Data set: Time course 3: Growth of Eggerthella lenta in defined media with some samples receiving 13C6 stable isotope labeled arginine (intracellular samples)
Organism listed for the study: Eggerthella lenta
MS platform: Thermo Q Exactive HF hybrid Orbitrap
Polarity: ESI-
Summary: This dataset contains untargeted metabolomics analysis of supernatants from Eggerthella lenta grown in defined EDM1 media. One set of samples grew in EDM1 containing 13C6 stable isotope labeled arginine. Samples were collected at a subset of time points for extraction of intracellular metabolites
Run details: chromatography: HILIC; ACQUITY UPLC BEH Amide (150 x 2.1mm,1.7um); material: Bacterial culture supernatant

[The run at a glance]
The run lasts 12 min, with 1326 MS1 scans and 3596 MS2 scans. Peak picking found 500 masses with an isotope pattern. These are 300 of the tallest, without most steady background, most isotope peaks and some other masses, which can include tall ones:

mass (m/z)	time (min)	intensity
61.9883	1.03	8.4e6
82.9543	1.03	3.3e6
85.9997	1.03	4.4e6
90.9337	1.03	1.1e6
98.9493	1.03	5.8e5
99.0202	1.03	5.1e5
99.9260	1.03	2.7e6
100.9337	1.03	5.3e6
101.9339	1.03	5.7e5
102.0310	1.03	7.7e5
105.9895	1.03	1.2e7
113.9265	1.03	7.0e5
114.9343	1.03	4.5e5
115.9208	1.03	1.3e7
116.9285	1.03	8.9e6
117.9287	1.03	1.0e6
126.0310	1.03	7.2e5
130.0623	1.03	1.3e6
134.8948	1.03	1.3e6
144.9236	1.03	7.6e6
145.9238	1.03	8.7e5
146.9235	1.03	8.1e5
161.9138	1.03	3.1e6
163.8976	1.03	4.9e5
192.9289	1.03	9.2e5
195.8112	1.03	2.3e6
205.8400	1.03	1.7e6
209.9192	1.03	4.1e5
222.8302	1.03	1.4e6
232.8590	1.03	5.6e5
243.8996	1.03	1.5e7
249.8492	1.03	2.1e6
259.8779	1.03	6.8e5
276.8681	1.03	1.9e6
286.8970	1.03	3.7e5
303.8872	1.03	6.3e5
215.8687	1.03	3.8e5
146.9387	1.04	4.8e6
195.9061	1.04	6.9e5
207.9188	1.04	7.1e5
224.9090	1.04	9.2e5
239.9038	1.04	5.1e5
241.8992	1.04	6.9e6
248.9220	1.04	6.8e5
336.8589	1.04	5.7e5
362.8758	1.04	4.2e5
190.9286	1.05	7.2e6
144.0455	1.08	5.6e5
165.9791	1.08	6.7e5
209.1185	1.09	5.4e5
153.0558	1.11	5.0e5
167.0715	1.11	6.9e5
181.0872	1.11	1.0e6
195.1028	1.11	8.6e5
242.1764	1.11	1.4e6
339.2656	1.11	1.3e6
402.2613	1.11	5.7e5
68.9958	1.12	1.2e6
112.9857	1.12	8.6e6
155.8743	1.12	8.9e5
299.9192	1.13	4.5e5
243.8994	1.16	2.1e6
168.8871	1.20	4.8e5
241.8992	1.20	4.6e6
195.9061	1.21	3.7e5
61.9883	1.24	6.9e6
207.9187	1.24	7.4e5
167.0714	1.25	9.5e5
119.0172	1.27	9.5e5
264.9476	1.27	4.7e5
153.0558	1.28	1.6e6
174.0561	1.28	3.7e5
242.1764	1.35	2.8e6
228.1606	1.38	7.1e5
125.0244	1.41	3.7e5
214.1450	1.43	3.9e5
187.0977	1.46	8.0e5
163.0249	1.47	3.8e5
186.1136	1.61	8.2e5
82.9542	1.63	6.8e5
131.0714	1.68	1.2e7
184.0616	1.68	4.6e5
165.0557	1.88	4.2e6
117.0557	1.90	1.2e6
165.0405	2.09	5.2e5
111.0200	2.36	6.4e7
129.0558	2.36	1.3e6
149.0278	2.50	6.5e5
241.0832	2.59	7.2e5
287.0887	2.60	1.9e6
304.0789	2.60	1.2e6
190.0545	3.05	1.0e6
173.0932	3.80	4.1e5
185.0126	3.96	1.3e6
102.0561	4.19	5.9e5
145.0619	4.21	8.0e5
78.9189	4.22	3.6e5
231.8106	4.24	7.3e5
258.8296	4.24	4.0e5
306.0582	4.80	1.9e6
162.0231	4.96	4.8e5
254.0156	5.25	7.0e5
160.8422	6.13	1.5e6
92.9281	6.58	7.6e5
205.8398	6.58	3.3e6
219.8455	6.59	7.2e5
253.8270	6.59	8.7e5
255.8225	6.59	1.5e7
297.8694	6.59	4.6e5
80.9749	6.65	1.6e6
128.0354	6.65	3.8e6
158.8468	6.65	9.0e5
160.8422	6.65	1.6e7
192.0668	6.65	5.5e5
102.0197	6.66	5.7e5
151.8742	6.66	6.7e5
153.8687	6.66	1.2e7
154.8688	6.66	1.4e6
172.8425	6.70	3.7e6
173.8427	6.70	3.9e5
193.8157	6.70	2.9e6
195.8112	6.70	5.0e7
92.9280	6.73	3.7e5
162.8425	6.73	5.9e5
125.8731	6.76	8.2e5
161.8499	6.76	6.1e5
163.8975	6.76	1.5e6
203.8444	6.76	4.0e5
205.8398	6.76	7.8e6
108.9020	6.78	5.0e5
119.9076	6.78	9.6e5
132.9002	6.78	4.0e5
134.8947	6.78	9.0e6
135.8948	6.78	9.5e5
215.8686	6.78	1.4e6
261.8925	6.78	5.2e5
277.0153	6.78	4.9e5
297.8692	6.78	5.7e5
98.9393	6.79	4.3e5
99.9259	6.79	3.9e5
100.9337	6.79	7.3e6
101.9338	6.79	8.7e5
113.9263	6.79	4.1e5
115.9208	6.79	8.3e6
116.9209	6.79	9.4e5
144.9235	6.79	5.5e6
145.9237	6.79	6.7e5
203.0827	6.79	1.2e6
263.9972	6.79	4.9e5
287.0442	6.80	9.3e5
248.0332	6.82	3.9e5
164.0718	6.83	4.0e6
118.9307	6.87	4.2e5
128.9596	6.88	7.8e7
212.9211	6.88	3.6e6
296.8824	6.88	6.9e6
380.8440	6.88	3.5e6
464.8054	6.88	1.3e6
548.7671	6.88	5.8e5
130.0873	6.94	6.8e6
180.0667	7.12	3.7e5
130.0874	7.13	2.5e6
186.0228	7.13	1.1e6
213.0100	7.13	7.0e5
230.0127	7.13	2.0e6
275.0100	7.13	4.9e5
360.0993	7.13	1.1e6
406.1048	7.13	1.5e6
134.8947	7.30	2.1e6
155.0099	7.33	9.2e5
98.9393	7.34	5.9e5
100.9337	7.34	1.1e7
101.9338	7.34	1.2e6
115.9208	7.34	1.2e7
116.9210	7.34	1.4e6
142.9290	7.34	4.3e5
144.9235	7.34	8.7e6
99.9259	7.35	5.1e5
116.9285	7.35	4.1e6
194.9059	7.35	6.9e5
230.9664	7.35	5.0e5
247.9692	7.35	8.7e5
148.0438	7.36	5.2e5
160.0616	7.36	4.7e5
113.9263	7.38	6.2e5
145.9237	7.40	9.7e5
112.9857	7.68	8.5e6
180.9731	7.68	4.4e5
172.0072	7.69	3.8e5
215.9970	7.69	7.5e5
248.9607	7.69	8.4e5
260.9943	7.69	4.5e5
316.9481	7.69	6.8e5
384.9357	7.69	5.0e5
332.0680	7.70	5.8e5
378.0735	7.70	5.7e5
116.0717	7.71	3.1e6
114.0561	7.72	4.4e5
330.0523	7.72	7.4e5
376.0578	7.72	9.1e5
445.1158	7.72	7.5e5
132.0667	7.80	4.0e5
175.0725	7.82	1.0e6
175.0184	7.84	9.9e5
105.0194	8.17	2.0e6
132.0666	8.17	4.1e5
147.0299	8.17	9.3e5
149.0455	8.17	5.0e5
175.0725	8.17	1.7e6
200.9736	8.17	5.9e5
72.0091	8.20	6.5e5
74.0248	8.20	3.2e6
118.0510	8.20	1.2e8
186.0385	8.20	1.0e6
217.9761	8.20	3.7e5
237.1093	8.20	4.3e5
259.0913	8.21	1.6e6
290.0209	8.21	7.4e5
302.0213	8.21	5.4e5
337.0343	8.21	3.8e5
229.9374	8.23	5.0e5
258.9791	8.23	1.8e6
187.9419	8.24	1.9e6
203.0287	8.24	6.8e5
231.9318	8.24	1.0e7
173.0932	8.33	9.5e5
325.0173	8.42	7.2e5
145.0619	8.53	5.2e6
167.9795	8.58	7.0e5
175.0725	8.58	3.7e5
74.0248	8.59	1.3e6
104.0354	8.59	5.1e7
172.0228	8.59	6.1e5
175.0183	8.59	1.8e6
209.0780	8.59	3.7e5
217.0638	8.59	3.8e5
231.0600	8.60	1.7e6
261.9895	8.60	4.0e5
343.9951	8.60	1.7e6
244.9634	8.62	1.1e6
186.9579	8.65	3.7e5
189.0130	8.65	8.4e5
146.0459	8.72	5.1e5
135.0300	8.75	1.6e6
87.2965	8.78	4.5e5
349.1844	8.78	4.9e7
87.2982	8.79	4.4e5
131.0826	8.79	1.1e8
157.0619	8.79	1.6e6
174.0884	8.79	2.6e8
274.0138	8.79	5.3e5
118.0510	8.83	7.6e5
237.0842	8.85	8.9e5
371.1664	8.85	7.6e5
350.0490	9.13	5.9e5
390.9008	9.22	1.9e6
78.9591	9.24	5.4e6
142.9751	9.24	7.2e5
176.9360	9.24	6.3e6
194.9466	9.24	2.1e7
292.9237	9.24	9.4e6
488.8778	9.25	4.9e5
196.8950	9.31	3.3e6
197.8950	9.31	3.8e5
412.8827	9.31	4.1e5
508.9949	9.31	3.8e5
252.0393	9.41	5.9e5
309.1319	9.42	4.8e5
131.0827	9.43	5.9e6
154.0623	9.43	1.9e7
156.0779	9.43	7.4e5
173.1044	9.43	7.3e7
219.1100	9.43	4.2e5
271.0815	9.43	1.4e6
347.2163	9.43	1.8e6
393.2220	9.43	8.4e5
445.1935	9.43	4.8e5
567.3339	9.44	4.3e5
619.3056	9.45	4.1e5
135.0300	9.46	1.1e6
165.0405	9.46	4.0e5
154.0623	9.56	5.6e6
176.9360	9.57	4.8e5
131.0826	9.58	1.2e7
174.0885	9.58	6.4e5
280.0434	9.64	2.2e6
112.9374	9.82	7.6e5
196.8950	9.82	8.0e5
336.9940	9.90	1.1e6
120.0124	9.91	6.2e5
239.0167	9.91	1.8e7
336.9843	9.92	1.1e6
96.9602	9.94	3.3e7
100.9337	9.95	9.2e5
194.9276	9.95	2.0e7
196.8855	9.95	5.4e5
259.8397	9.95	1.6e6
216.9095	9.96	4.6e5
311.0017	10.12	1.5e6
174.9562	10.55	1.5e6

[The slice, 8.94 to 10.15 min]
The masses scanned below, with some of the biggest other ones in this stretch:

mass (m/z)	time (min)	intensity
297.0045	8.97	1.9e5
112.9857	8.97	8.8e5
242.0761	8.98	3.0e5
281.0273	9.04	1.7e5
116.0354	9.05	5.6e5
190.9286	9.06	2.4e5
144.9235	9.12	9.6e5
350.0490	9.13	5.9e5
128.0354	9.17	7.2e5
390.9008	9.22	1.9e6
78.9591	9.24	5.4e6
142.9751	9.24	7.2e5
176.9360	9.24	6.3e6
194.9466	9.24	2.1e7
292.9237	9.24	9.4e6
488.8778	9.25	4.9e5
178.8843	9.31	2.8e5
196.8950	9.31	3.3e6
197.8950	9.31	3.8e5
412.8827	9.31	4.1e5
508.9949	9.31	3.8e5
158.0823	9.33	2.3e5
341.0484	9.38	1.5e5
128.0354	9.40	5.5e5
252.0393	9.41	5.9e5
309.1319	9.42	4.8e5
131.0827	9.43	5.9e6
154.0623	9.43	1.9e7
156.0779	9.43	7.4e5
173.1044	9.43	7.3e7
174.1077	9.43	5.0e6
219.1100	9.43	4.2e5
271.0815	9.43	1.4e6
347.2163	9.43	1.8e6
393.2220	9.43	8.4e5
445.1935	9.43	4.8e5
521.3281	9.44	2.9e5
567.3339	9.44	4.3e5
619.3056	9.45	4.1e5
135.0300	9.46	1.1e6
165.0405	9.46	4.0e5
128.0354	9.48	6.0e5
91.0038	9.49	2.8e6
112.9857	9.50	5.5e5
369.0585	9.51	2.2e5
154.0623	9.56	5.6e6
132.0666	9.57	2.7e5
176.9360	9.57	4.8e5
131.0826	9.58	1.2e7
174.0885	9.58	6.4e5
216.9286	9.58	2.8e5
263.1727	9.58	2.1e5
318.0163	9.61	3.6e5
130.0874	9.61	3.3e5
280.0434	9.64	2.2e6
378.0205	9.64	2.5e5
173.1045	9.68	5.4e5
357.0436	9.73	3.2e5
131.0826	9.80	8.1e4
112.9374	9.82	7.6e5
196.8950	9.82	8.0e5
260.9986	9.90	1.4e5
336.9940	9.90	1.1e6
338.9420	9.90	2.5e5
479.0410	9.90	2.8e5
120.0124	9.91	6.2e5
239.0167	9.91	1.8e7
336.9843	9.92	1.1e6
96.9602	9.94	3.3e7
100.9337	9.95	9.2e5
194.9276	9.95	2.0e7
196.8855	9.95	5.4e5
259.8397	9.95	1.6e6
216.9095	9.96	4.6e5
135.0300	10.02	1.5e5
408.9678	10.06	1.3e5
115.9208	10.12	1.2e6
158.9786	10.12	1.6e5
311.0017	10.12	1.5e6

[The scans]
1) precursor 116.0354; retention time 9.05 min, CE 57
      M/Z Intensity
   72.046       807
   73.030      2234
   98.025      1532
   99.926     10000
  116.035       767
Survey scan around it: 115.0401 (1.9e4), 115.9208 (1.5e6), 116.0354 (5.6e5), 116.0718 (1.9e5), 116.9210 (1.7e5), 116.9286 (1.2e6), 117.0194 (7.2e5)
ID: Ion formula C4H6NO3-; adduct and structure open. Much of the strong signal is not assigned to this ion. The spectrum may be mixed.

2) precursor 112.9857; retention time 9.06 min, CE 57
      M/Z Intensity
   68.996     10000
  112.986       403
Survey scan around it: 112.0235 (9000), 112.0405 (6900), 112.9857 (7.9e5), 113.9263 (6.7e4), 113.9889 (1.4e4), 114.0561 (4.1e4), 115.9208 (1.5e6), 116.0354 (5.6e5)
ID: [M-H]- of C2HF3O2, probably Trifluoroacetic acid, O=C(O)C(F)(F)F. This scan alone may not settle the call.
Candidates for C2HF3O2 [M-H]-, with the chance of each: Trifluoroacetic acid, O=C(O)C(F)(F)F 0.76; not listed 0.24
Fragment ions: 112.986 precursor; 68.996 CF3- (CO2 lost)

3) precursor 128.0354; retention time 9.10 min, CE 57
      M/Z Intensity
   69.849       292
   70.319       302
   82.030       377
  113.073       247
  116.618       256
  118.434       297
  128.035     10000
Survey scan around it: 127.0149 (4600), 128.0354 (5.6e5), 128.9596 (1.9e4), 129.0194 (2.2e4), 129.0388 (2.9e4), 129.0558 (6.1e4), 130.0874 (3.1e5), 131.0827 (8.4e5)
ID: Ion formula C5H6NO3-; adduct and structure open. This scan alone may not settle the call.

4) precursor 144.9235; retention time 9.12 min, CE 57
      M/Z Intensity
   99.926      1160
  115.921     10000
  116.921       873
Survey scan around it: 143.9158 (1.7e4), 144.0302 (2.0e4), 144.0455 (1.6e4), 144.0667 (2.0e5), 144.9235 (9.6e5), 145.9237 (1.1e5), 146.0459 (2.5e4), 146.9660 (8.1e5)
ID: Reads as inorganic or metal-containing ion.

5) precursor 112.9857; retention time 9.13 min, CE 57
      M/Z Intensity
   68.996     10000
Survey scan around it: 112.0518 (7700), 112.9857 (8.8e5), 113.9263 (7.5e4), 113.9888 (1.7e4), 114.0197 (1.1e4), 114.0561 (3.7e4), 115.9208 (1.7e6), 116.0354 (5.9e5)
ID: [M-H]- of C2HF3O2, probably Trifluoroacetic acid, O=C(O)C(F)(F)F. This scan alone may not settle the call.
Candidates for C2HF3O2 [M-H]-, with the chance of each: Trifluoroacetic acid, O=C(O)C(F)(F)F 0.76; not listed 0.24
Fragment ions: 68.996 CF3- (CO2 lost)

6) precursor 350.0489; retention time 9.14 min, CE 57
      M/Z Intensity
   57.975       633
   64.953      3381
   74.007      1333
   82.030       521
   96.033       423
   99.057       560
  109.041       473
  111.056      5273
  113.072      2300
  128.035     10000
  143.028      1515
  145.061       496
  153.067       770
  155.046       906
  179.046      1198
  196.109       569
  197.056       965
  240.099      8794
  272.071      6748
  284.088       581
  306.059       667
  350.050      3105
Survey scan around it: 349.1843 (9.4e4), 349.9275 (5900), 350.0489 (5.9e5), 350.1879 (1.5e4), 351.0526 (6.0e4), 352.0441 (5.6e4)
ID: [M-H]- of C11H17N3O6S2; a weak lead is NC(CCC(=O)NC1CSSCC(C(=O)O)NC1=O)C(=O)O or something close to it. Class: Carboxylic acids and derivatives.
Fragment ions: 350.050 precursor; 306.059 C10H16N3O4S2- (CO2 lost); 284.088 C11H14N3O6- (H2S2 lost); 272.071 C10H14N3O4S- (CH2O2S lost); 240.099 C10H14N3O4-; 197.056 C8H9N2O4-; 196.109 C9H14N3O2-; 179.046 C8H7N2O3-; 155.046 C6H7N2O3-; 153.067 C7H9N2O2-; 145.061 C5H9N2O3-; 143.028 C5H7N2OS-; 128.035 C5H6NO3-; 113.072 C5H9N2O-; 111.056 C5H7N2O-; 109.041 C5H5N2O-; 99.057 C4H7N2O-; 82.030 C4H4NO-; 74.007 C2H4NS-; 64.953 HS2-; 57.975 CNS-

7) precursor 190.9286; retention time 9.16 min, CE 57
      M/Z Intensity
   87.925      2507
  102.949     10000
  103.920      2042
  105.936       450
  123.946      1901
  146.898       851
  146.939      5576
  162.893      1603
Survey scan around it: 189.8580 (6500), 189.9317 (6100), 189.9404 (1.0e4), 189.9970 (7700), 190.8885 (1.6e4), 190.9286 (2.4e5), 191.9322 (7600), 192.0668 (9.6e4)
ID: Reads as inorganic or metal-containing ion.

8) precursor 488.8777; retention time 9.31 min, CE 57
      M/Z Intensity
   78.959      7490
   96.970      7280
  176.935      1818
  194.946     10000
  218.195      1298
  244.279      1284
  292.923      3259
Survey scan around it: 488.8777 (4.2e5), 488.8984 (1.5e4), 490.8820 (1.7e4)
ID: Reads as inorganic or metal-containing ion.

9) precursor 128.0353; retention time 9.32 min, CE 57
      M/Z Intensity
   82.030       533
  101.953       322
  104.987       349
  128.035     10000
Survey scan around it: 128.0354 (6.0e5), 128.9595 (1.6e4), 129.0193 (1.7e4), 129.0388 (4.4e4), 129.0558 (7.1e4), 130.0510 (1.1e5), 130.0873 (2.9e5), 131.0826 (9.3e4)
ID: Ion formula C5H6NO3-; adduct and structure open.

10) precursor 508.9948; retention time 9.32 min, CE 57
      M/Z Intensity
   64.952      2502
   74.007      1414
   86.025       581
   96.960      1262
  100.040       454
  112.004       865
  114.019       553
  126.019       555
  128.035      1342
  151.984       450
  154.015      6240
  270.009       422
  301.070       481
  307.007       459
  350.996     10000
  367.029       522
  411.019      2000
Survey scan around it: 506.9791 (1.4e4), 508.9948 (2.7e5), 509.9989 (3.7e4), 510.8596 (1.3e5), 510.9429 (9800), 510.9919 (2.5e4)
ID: Candidate ion formulas, none certain: C12H18N2O14PS2-, score 0.12.

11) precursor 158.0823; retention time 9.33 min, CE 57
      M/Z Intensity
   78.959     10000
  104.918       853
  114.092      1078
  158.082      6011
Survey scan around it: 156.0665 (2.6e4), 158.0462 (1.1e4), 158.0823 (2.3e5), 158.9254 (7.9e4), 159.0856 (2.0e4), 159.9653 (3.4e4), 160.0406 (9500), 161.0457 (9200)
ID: Ion formula C7H12NO3-; adduct and structure open. This scan alone may not settle the call. Much of the strong signal is not assigned to this ion.

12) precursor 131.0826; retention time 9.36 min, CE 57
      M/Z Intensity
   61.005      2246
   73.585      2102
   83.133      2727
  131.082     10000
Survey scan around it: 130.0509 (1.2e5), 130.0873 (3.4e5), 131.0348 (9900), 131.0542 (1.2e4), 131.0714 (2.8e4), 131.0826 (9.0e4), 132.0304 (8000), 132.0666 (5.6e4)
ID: Ion formula C5H11N2O2-; adduct and structure open. May be an in-source fragment.

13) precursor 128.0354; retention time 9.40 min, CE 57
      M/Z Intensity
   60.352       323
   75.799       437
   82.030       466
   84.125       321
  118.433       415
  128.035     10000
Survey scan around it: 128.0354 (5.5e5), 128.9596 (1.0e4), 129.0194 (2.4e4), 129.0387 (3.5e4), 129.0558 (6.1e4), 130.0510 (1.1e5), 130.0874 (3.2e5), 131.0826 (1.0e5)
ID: Ion formula C5H6NO3-; adduct and structure open. This scan alone may not settle the call.

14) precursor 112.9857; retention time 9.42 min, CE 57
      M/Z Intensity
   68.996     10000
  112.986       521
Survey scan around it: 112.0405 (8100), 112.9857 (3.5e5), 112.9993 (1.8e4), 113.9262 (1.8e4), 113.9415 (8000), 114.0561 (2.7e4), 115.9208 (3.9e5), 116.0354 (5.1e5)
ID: [M-H]- of C2HF3O2; best candidate, uncertain: Trifluoroacetic acid, O=C(O)C(F)(F)F. Class: Carboxylic acids and derivatives. This scan alone may not settle the call.
Candidates for C2HF3O2 [M-H]-, with the chance of each: Trifluoroacetic acid, O=C(O)C(F)(F)F 0.55; 2,2-difluoro-2-hydroxyacetyl fluoride, O=C(F)C(O)(F)F 0.05; difluoromethyl carbonofluoridate, O=C(F)OC(F)F 0.04; not listed 0.36
Fragment ions: 112.986 precursor; 68.996 CF3- (CO2 lost)

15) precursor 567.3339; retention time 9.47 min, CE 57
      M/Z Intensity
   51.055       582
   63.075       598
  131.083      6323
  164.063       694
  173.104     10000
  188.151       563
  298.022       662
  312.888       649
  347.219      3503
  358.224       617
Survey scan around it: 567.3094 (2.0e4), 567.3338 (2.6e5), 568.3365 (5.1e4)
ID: No annotation.

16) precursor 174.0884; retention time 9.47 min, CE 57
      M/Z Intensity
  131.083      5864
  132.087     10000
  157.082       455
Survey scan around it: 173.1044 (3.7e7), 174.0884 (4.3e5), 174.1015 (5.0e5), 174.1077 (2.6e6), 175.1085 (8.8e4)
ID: Ion formula C6H12N3O3-; adduct and structure open. This scan alone may not settle the call. Much of the strong signal is not assigned to this ion. The spectrum may be mixed.

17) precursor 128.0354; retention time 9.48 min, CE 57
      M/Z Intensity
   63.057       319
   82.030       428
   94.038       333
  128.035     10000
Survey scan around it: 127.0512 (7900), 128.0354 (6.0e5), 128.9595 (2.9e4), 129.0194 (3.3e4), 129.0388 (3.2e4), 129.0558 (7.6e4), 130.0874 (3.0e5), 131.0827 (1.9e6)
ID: Ion formula C5H6NO3-; adduct and structure open.

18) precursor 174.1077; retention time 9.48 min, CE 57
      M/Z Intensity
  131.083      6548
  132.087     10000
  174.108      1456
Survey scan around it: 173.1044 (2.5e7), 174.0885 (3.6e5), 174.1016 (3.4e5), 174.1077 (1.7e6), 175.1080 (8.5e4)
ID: Tentative composition C6H13N4O2-. The selected precursor is its M+1 isotope peak.

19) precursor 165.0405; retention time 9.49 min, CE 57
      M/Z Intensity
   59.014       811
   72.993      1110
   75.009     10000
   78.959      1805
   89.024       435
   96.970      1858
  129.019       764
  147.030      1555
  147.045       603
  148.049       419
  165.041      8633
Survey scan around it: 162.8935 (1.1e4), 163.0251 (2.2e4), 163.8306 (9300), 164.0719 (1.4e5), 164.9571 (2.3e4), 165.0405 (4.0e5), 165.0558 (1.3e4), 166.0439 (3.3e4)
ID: [M-H]- of C5H10O6, probably Xylonic acid, O=C(O)C(O)C(O)C(O)CO. Class: Organooxygen compounds.
Candidates for C5H10O6 [M-H]-, with the chance of each: Xylonic acid, O=C(O)C(O)C(O)C(O)CO 0.75; not listed 0.25
Fragment ions: 165.041 precursor; 147.030 C5H7O5- (H2O lost); 129.019 C5H5O4- (2 H2O lost); 89.024 C3H5O3- (C2H4O3 lost); 75.009 C2H3O3- (C3H6O3 lost); 72.993 C2HO3- (C3H8O3 lost); 59.014 C2H3O2- acetate or sugar cross-ring ion

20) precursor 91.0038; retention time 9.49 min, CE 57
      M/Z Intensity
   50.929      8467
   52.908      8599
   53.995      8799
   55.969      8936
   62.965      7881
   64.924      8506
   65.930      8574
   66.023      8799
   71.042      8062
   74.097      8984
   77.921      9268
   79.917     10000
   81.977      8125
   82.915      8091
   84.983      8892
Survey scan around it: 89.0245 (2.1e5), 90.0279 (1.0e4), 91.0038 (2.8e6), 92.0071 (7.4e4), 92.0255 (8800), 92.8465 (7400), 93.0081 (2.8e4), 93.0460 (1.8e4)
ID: Reads as inorganic or metal-containing ion.

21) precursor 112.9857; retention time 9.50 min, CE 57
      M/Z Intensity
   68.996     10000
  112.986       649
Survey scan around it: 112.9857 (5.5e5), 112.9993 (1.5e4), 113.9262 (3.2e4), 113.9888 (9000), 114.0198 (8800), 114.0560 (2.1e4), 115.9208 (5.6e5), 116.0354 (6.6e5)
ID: [M-H]- of C2HF3O2, probably Trifluoroacetic acid, O=C(O)C(F)(F)F. This scan alone may not settle the call.
Candidates for C2HF3O2 [M-H]-, with the chance of each: Trifluoroacetic acid, O=C(O)C(F)(F)F 0.77; not listed 0.23
Fragment ions: 112.986 precursor; 68.996 CF3- (CO2 lost)

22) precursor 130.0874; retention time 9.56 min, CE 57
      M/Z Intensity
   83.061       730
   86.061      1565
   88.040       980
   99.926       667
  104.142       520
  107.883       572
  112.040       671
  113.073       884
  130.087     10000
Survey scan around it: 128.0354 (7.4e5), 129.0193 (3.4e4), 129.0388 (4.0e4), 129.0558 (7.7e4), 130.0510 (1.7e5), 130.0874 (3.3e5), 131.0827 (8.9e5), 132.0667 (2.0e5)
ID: C6H12NO2-; most likely C6H13NO2 as [M-H]-. No structure assigned.

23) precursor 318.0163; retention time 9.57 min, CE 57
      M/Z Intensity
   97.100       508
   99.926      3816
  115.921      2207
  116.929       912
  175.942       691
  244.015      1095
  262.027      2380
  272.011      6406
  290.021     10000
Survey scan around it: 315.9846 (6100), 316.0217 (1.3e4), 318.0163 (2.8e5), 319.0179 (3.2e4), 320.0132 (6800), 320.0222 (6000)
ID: Losses from the precursor: CO to 290.021, CH2O2 to 272.011, C2H2O3 to 244.015.

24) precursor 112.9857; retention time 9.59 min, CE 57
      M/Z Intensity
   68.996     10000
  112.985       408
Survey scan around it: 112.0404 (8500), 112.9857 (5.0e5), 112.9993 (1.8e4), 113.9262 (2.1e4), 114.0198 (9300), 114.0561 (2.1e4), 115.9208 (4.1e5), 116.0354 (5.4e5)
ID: C2F3O2-; most likely C2HF3O2 as [M-H]-. No structure assigned. This scan alone may not settle the call.
Candidates for C2HF3O2 [M-H]-, with the chance of each: Trifluoroacetic acid, O=C(O)C(F)(F)F 0.34; difluoromethyl carbonofluoridate, O=C(F)OC(F)F 0.20; 2,2-difluoro-2-hydroxyacetyl fluoride, O=C(F)C(O)(F)F 0.04; not listed 0.42
Fragment ions: 112.985 precursor; 68.996 CF3- (CO2 lost)

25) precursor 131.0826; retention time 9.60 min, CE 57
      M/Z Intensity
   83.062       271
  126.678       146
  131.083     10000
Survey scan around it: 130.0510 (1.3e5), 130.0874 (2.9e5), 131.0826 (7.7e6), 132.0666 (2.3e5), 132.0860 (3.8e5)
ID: Ion formula C5H11N2O2-; adduct and structure open. Class: Carboxylic acids and derivatives. This scan alone may not settle the call.
Fragment ions: 131.083 precursor; 83.062 C4H7N2- (CH4O2 lost)

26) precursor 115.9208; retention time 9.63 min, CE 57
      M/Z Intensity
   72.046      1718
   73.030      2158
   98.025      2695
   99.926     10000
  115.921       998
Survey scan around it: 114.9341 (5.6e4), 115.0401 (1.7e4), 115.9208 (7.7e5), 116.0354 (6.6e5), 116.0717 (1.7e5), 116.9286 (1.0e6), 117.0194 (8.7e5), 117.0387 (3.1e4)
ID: Unknown. The spectrum may be mixed.

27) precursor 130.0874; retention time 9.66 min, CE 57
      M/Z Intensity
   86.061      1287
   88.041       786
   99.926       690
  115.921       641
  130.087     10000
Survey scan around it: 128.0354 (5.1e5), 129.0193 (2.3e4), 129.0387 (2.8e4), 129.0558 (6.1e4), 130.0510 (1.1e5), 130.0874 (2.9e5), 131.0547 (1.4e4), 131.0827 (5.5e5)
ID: C6H12NO2-; most likely C6H13NO2 as [M-H]-. No structure assigned. Class: Carboxylic acids and derivatives.
Fragment ions: 130.087 precursor; 88.041 C3H6NO2- (C3H6 lost); 86.061 C4H8NO- (C2H4O lost)

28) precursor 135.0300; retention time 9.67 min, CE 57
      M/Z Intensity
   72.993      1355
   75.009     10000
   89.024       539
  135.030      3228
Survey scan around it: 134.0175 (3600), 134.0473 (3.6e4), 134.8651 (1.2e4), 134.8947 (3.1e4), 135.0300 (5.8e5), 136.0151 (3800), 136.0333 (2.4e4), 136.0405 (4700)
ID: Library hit: Threonic acid; C4H8O5; [M-H]-; O=C(O)C(O)C(O)CO. Belongs to Organic oxygen compounds > Organooxygen compounds.
Fragment ions: 135.030 precursor; 89.024 C3H5O3- (CH2O2 lost); 75.009 C2H3O3- (C2H4O2 lost); 72.993 C2HO3- (C2H6O2 lost)

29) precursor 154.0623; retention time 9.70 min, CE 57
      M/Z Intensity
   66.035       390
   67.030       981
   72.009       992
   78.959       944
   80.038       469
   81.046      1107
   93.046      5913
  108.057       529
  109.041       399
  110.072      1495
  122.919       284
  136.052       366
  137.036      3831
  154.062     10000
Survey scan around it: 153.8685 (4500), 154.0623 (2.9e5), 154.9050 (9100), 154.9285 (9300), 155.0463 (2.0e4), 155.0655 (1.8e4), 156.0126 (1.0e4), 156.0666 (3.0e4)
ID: Level 2: histidine | C6H9N3O2 | [M-H]- | NC(Cc1cnc[nH]1)C(=O)O. Belongs to Organic acids and derivatives > Carboxylic acids and derivatives.
Fragment ions: 154.062 precursor; 137.036 C6H5N2O2- (NH3 lost); 136.052 C6H6N3O- (H2O lost); 110.072 C5H8N3- (CO2 lost); 109.041 C5H5N2O- (CH3NO lost); 108.057 C5H6N3- (CH2O2 lost); 93.046 C5H5N2- (CH3NO2 lost); 81.046 C4H5N2- (*Cc1cnc[nH]1); 72.009 C2H2NO2- (C4H6N2 lost); 67.030 C3H3N2- (C3H5NO2 lost); 66.035 C4H4N- (C2H4N2O2 lost)

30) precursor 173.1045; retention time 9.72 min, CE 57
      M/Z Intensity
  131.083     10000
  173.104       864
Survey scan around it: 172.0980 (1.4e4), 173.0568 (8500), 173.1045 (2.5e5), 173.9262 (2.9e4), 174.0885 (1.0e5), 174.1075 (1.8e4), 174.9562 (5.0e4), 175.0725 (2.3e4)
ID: C6H13N4O2-; most likely C6H14N4O2 as [M-H]-. No structure assigned. Class: Carboxylic acids and derivatives.
Candidates for C6H14N4O2 [M-H]-, with the chance of each: Arginine, NC(N)=NCCCC(N)C(=O)O 0.45; 3-amino-5-(diaminomethylideneamino)pentanoic acid, N=C(N)NCCC(N)CC(=O)O 0.04; 2-amino-4-[carbamimidoyl(methyl)amino]butanoic acid, CN(CCC(N)C(=O)O)C(=N)N 0.03; not listed 0.48
Fragment ions: 173.104 precursor; 131.083 C5H11N2O2- (CH2N2 lost)

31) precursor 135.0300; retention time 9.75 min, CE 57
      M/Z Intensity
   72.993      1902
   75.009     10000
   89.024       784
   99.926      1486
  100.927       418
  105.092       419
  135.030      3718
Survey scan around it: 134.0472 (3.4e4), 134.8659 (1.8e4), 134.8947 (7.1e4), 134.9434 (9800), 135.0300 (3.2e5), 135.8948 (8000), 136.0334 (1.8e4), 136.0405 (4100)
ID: Ion formula C4H7O5-; adduct and structure open.
Fragment ions: 135.030 precursor; 89.024 C3H5O3- (CH2O2 lost); 75.009 C2H3O3- (C2H4O2 lost); 72.993 C2HO3- (C2H6O2 lost)

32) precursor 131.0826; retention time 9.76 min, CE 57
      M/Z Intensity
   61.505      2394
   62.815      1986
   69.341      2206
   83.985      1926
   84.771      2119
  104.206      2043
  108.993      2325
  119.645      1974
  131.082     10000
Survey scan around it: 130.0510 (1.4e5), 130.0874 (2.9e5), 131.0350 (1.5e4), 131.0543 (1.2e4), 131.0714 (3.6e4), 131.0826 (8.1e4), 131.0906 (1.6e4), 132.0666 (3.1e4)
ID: Tentative composition C5H11N2O2-. This scan alone may not settle the call. Much of the strong signal is not assigned to this ion.

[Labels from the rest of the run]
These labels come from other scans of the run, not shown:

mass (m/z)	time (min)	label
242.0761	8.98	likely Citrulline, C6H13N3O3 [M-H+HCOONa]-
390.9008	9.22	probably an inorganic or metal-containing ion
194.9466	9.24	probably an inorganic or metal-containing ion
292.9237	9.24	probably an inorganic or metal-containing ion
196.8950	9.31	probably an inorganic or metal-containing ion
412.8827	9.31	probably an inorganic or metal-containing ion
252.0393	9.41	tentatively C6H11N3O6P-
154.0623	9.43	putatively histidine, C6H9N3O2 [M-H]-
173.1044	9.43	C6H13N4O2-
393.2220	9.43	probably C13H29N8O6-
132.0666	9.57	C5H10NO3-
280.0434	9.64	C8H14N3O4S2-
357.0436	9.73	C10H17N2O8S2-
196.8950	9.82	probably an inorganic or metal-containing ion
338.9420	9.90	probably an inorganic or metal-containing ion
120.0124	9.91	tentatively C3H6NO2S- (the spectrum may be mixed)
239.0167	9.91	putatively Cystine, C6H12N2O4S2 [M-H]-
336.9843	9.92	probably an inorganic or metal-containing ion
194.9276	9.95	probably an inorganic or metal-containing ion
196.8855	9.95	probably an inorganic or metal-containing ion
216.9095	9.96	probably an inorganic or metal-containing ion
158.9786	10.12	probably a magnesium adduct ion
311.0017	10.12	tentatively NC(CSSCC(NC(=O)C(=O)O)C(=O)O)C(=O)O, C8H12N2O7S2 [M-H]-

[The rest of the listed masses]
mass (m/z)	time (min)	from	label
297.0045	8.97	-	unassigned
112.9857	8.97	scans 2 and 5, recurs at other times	likely Trifluoroacetic acid, C2HF3O2 [M-H]-, usually a lab contaminant (perhaps background, or a peak's tail)
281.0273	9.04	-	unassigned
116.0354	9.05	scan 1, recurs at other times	probably C4H6NO3- (the spectrum may be mixed) (perhaps background, or a peak's tail)
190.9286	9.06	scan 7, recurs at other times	probably an inorganic or metal-containing ion (perhaps background, or a peak's tail)
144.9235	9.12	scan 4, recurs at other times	probably an inorganic or metal-containing ion (perhaps background, or a peak's tail)
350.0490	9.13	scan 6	tentatively NC(CCC(=O)NC1CSSCC(C(=O)O)NC1=O)C(=O)O or an isomer, C11H17N3O6S2 [M-H]-
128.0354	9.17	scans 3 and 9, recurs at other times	probably C5H6NO3- (perhaps background, or a peak's tail)
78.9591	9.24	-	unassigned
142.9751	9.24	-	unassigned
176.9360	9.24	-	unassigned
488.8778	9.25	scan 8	probably an inorganic or metal-containing ion
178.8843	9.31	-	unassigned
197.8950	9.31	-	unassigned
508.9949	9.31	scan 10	unassigned
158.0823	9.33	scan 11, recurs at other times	probably C7H12NO3- (the spectrum may be mixed) (perhaps background, or a peak's tail)
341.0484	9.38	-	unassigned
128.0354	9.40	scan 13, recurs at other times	probably C5H6NO3- (perhaps background, or a peak's tail)
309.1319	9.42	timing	probably [2M-H]- of the molecule that gives 154.0623 (putatively histidine)
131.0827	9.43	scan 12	probably C5H11N2O2-
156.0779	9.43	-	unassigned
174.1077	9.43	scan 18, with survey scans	probably an isotope peak of 173.1044
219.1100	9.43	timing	probably [M+HCOO]- of the molecule that gives 173.1044 (C6H14N4O2)
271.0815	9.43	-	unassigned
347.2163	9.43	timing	probably [2M-H]- of the molecule that gives 173.1044 (C6H14N4O2)
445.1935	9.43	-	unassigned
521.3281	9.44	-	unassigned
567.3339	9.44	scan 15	unassigned
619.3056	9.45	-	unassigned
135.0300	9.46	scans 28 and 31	putatively Threonic acid, C4H8O5 [M-H]-
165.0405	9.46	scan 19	likely Xylonic acid, C5H10O6 [M-H]-
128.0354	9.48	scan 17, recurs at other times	probably C5H6NO3- (perhaps background, or a peak's tail)
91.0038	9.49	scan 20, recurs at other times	probably an inorganic or metal-containing ion (perhaps background, or a peak's tail)
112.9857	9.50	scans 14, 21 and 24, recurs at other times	likely Trifluoroacetic acid, C2HF3O2 [M-H]-, usually a lab contaminant (perhaps background, or a peak's tail)
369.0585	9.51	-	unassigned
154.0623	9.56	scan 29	putatively histidine, C6H9N3O2 [M-H]-
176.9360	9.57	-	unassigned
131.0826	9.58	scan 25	probably C5H11N2O2-
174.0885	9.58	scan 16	probably C6H12N3O3- (the spectrum may be mixed)
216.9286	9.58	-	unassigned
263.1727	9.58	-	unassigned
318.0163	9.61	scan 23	unassigned
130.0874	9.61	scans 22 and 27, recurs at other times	probably C6H13NO2 [M-H]- (perhaps background, or a peak's tail)
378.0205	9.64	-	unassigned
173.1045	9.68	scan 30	probably C6H14N4O2 [M-H]-
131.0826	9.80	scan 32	tentatively C5H11N2O2- (the spectrum may be mixed)
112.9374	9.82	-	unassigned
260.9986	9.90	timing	probably [M+Na-2H]- of the molecule that gives 239.0167 (putatively Cystine)
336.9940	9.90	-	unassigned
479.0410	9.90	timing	probably [2M-H]- of the molecule that gives 239.0167 (putatively Cystine)
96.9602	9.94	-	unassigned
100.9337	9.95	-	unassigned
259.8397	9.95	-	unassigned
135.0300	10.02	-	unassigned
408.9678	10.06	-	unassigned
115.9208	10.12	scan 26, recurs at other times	unassigned (perhaps background, or a peak's tail)

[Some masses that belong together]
- At 9.43 min, 2 masses probably come from one molecule, putatively histidine (C6H9N3O2): 154.0623 [M-H]- and 309.1319 [2M-H]-.
- At 9.43 min, 3 masses probably come from one molecule, C6H14N4O2: 173.1044 [M-H]-, 219.1100 [M+HCOO]- and 347.2163 [2M-H]-.
- At 9.91 min, 3 masses probably come from one molecule, putatively Cystine (C6H12N2O4S2): 239.0167 [M-H]-, 260.9986 [M+Na-2H]- and 479.0410 [2M-H]-.